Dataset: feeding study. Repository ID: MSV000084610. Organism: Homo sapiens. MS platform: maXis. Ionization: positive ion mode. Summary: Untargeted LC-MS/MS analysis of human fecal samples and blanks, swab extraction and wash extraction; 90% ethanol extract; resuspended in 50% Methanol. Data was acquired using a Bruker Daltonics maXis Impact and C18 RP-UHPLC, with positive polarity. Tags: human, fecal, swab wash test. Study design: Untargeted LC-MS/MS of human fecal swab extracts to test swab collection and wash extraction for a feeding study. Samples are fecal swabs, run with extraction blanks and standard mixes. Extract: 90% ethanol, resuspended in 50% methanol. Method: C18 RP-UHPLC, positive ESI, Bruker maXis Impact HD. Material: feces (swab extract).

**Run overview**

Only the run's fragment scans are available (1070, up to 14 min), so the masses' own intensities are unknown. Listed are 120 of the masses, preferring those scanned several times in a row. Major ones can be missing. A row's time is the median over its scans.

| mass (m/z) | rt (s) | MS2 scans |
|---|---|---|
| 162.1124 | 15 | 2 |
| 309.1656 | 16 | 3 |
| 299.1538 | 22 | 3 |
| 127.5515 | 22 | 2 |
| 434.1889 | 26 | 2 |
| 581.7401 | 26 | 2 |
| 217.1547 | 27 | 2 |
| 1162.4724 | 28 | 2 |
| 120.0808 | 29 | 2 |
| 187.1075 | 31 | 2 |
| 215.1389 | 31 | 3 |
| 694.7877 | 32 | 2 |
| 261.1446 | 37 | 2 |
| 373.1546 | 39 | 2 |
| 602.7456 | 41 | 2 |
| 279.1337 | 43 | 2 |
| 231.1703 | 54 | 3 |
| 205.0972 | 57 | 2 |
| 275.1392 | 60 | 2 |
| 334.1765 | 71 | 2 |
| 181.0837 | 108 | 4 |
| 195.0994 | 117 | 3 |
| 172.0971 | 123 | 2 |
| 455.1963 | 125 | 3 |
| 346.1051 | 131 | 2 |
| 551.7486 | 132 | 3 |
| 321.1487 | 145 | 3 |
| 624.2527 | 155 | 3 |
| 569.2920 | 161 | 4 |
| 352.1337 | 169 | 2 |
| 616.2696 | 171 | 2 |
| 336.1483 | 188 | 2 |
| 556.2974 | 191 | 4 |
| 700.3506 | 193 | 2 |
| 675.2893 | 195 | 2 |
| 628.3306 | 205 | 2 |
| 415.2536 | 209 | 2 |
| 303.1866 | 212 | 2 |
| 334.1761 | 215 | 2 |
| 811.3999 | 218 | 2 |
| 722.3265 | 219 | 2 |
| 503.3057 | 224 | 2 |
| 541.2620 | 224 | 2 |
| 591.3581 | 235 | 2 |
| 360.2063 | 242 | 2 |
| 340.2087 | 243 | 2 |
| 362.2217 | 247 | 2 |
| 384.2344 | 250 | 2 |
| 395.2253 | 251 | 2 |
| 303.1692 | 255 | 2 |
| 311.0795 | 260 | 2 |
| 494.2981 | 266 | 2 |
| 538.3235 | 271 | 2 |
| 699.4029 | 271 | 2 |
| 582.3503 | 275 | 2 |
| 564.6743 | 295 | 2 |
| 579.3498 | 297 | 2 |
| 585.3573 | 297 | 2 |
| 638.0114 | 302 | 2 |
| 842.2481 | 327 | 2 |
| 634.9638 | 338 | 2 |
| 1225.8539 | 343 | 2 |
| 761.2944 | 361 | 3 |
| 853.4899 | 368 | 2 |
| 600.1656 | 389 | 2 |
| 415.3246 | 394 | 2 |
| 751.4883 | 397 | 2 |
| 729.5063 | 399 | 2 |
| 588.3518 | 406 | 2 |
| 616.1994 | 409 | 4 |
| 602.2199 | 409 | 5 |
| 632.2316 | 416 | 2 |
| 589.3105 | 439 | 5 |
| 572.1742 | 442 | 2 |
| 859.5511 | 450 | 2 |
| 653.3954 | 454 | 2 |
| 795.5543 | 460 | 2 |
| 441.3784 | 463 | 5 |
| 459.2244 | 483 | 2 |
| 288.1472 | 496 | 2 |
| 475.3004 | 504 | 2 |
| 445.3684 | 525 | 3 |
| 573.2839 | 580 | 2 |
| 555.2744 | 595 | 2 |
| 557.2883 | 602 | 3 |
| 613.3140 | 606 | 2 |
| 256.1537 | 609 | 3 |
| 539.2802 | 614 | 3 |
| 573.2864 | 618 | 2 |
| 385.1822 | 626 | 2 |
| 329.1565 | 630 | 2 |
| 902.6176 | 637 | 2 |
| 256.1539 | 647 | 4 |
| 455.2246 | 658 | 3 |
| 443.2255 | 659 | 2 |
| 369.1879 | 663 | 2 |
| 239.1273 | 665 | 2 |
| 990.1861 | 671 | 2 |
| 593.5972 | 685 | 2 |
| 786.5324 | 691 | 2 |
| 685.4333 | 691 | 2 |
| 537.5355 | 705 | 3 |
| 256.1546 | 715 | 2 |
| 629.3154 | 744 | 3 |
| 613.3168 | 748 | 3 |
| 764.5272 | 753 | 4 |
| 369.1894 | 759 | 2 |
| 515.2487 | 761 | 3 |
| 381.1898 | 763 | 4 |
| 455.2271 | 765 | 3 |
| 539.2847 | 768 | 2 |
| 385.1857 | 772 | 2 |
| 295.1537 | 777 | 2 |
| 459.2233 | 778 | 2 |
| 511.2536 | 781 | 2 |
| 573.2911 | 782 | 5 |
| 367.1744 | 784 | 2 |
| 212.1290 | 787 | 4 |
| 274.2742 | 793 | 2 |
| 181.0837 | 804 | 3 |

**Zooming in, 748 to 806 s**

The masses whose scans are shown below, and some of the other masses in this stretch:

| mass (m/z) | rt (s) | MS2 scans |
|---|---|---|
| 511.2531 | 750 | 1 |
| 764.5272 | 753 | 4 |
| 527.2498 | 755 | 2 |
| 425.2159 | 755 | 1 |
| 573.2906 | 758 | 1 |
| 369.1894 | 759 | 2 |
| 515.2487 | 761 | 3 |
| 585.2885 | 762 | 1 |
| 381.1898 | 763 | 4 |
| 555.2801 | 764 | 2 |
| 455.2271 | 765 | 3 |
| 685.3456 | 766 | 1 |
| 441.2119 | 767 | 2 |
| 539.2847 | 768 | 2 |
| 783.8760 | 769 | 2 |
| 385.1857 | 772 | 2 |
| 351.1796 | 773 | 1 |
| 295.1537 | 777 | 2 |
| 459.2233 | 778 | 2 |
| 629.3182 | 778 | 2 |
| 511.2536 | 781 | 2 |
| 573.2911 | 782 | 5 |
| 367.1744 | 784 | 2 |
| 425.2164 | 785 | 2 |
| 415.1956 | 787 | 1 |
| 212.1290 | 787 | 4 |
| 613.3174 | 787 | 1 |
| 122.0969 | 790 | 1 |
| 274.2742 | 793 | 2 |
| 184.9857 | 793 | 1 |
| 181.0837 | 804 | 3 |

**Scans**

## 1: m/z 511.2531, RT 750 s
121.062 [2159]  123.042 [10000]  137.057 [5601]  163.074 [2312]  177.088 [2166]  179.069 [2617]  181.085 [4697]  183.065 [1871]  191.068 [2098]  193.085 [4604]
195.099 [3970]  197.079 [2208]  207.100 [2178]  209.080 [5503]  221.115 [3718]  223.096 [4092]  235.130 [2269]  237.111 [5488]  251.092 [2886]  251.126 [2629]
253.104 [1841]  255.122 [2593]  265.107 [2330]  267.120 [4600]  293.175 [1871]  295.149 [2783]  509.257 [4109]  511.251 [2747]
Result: Best ion formula, uncertain: C22H35N6O8+. This spectrum alone may not be enough to confirm it.
Possible structures for C22H34N6O8 [M+H]+ (probability): 0.39 CC(NC(=O)C1CCCN1C(=O)CNC(=O)C1CC(O)CN1C(=O)C1CCCN1C(=O)CN)C(=O)O; 0.61 something else

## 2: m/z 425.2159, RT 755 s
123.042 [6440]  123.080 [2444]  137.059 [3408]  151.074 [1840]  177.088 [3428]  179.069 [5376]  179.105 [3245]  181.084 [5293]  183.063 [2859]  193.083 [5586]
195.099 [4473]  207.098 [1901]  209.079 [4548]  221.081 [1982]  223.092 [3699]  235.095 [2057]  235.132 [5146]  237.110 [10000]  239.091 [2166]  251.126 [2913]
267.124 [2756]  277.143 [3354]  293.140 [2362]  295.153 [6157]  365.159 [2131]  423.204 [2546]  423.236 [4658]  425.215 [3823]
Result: C20H34NaO8+; most likely C20H34O8 as [M+Na]+. No structure assigned. A better scan would help confirm this.

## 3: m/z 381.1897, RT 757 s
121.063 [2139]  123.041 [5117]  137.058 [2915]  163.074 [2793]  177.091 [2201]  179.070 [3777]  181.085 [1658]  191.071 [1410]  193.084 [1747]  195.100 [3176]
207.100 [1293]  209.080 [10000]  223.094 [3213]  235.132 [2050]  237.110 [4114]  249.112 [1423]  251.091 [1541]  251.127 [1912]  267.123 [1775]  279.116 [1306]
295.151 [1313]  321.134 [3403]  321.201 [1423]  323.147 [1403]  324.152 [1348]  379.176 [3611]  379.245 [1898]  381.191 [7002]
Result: C18H30NaO7+; most likely C18H30O7 as [M+Na]+. No structure assigned. A better scan would help confirm this.

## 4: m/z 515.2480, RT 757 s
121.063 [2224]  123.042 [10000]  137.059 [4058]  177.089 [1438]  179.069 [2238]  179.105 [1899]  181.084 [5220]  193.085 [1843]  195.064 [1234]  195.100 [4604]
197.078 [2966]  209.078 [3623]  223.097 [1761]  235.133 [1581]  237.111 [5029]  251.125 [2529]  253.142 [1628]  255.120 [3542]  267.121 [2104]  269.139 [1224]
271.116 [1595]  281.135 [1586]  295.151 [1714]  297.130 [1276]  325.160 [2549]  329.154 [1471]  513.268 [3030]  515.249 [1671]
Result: Best ion formula, uncertain: C21H35N6O9+. This spectrum alone may not be enough to confirm it.

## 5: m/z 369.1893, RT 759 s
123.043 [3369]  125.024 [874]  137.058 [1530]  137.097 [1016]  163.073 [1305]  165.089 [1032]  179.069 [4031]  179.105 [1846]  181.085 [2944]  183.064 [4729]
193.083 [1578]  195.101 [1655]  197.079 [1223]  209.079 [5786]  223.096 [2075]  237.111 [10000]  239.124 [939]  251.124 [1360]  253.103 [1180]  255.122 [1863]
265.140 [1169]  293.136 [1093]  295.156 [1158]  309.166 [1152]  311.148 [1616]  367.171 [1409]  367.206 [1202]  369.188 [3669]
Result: C17H30NaO7+; most likely C17H30O7 as [M+Na]+. No structure assigned. A better scan would help confirm this.

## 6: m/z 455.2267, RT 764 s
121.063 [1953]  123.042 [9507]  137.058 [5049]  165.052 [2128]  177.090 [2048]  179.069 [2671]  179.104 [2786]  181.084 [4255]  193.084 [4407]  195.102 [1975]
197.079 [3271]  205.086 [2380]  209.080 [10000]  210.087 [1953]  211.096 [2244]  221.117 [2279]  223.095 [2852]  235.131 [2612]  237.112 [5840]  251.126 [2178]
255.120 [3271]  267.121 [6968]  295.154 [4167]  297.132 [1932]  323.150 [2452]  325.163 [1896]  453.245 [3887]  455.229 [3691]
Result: Assigned ions: 267.121 C12H20NaO5+, 237.112 C13H17O4+, 209.080 C11H13O4+, 193.084 C9H14NaO3+, 181.084 C8H14NaO3+, 123.042 C5H8NaO2+. C21H36NaO9+; most likely C21H36O9 as [M+Na]+. No structure assigned.

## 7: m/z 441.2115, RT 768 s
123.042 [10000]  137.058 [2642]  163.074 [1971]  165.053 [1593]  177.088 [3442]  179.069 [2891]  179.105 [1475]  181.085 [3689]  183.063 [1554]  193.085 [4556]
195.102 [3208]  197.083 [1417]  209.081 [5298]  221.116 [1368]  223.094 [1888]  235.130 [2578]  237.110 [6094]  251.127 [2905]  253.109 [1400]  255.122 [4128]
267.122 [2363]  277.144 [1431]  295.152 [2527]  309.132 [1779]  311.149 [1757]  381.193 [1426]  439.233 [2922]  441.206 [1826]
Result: Best ion formula, uncertain: C20H34NaO9+. A better scan would help confirm this.

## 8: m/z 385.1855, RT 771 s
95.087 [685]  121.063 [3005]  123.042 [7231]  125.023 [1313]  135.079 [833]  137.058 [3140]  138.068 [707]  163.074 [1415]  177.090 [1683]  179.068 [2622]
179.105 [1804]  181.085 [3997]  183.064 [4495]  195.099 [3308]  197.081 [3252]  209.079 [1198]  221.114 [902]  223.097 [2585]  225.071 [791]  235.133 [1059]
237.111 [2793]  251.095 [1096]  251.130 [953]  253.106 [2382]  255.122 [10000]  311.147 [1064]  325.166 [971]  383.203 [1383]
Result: Fragments: 195.099 C9H16NaO3+, 183.064 C9H11O4+, 123.042 C5H8NaO2+. Best ion formula, uncertain: C17H30NaO8+.

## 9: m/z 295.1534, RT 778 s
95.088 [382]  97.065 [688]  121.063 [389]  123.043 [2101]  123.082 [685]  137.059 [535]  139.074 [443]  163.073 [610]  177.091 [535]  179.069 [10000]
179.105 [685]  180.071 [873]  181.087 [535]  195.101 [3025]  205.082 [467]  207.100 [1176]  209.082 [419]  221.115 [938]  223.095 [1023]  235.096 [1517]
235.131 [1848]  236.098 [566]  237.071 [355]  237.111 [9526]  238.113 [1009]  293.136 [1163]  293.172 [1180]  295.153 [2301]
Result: Fragments: 237.111 C11H18NaO4+, 179.069 C8H12NaO3+. Best ion formula, uncertain: C14H24NaO5+.
Possible structures for C14H24O5 [M+Na]+ (probability): 0.16 1,2-bis[(4S)-2,2-dimethyl-1,3-dioxolan-4-yl]but-3-en-2-ol, C=CC(O)(CC1COC(C)(C)O1)C1COC(C)(C)O1; 0.84 something else

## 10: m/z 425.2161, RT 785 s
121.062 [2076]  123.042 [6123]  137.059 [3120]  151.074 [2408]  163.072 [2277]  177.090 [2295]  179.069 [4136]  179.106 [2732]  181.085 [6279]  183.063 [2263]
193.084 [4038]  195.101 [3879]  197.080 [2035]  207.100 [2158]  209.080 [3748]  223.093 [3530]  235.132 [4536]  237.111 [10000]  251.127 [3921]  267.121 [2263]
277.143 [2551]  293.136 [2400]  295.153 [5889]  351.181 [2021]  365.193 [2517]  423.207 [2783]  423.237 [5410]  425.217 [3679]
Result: Assigned product ions: 251.127 C14H19O4+, 237.111 C13H17O4+, 235.132 C14H19O3+, 193.084 C9H14NaO3+, 179.069 C8H12NaO3+, 123.042 C5H8NaO2+. C20H34NaO8+; most likely C20H34O8 as [M+Na]+. No structure assigned.

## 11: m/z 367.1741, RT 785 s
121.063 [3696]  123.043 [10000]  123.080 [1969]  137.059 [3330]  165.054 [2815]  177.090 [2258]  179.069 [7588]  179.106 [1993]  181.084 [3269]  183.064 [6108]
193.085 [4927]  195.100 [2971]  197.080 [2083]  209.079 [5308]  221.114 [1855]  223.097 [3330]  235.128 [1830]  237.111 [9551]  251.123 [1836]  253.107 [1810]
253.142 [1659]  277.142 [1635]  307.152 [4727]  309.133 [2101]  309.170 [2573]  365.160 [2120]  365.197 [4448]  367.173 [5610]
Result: Best ion formula, uncertain: C17H28NaO7+. This spectrum alone may not be enough to confirm it.

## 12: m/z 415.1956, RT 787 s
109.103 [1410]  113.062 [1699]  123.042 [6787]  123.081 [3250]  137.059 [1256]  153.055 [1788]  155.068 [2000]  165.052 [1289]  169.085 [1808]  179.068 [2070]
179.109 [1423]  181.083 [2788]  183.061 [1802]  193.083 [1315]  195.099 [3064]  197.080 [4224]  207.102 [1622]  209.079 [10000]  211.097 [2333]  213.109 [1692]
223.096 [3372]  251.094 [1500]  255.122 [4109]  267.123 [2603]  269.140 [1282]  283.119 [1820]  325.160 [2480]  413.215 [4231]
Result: Best ion formula, uncertain: C18H32NaO9+. Another ion of the same compound would help confirm this.

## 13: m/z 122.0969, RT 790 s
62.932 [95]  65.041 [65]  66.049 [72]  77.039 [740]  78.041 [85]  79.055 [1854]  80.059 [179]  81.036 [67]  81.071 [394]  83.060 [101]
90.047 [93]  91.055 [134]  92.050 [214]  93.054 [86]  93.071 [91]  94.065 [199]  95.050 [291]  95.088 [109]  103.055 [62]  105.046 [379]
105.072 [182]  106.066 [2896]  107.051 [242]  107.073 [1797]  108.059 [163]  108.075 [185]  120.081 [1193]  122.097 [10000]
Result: Fragments: 106.066 C7H8N+, 81.071 C6H9+, 79.055 C6H7+, 77.039 C6H5+. C8H12N+; most likely C8H11N as [M+H]+. No structure assigned.
Possible structures for C8H11N [M+H]+ (probability): 0.38 2,4,6-Trimethylpyridine, Cc1cc(C)nc(C)c1; 0.04 2,3,6-trimethylpyridine, Cc1ccc(C)c(C)n1; 0.58 something else

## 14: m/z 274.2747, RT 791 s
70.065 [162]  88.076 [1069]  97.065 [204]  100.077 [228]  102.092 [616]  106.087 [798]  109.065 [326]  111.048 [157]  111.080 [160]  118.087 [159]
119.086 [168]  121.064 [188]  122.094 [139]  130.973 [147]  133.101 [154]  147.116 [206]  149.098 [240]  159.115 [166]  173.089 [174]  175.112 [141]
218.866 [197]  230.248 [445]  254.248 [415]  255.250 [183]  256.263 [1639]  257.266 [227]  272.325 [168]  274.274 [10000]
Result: Assigned product ions: 256.263 C16H34NO+, 88.076 C4H10NO+. [M+H]+ of C16H35NO2; a weak lead is Lauryldiethanolamine, CCCCCCCCCCCCN(CCO)CCO or something close to it.

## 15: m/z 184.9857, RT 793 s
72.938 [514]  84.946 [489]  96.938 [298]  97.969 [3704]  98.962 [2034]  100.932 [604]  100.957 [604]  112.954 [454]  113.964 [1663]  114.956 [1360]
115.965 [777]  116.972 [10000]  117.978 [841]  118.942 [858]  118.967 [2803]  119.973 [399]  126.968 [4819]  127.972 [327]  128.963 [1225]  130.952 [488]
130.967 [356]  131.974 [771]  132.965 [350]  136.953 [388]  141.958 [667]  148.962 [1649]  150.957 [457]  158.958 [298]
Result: Reads as inorganic or metal-containing ion.

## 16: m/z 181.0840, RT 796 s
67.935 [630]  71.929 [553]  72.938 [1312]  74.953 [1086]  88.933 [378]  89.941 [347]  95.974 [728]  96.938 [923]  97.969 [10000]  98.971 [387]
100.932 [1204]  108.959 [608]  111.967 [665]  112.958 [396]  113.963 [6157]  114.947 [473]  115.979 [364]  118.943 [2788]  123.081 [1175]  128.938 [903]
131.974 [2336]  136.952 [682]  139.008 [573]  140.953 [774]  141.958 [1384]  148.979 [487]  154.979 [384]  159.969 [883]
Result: Reads as inorganic or metal-containing ion.

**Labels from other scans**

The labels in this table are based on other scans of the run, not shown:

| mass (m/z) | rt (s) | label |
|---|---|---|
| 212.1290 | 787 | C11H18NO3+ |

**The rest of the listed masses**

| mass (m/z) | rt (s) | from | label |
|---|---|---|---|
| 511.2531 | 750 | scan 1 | tentatively C22H35N6O8+ |
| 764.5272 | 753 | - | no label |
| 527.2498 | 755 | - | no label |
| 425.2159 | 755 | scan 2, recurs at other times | probably C20H34O8 [M+Na]+ (perhaps background, or a peak's tail) |
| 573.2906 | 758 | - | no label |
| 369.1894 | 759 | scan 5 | probably C17H30O7 [M+Na]+ |
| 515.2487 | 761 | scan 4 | tentatively C21H35N6O9+ |
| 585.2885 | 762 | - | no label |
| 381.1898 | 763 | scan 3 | probably C18H30O7 [M+Na]+ |
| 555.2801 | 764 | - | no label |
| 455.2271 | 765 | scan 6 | probably C21H36O9 [M+Na]+ |
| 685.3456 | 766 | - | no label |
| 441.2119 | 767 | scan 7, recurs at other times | tentatively C20H34NaO9+ (perhaps background, or a peak's tail) |
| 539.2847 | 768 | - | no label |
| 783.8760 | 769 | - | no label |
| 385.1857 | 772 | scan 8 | tentatively C17H30NaO8+ |
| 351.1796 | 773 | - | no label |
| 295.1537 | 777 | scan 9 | tentatively C14H24NaO5+ |
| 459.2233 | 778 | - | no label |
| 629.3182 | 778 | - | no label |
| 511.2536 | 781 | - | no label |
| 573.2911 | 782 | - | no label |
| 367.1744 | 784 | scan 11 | tentatively C17H28NaO7+ |
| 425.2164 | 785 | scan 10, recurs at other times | probably C20H34O8 [M+Na]+ (perhaps background, or a peak's tail) |
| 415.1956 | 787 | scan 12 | tentatively C18H32NaO9+ |
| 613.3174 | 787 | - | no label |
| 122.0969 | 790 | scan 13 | probably C8H11N [M+H]+ |
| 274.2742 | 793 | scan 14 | tentatively Lauryldiethanolamine or an isomer, C16H35NO2 [M+H]+, usually a lab contaminant |
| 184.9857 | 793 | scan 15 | probably an inorganic or metal-containing ion |
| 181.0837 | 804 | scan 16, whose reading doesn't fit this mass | no label |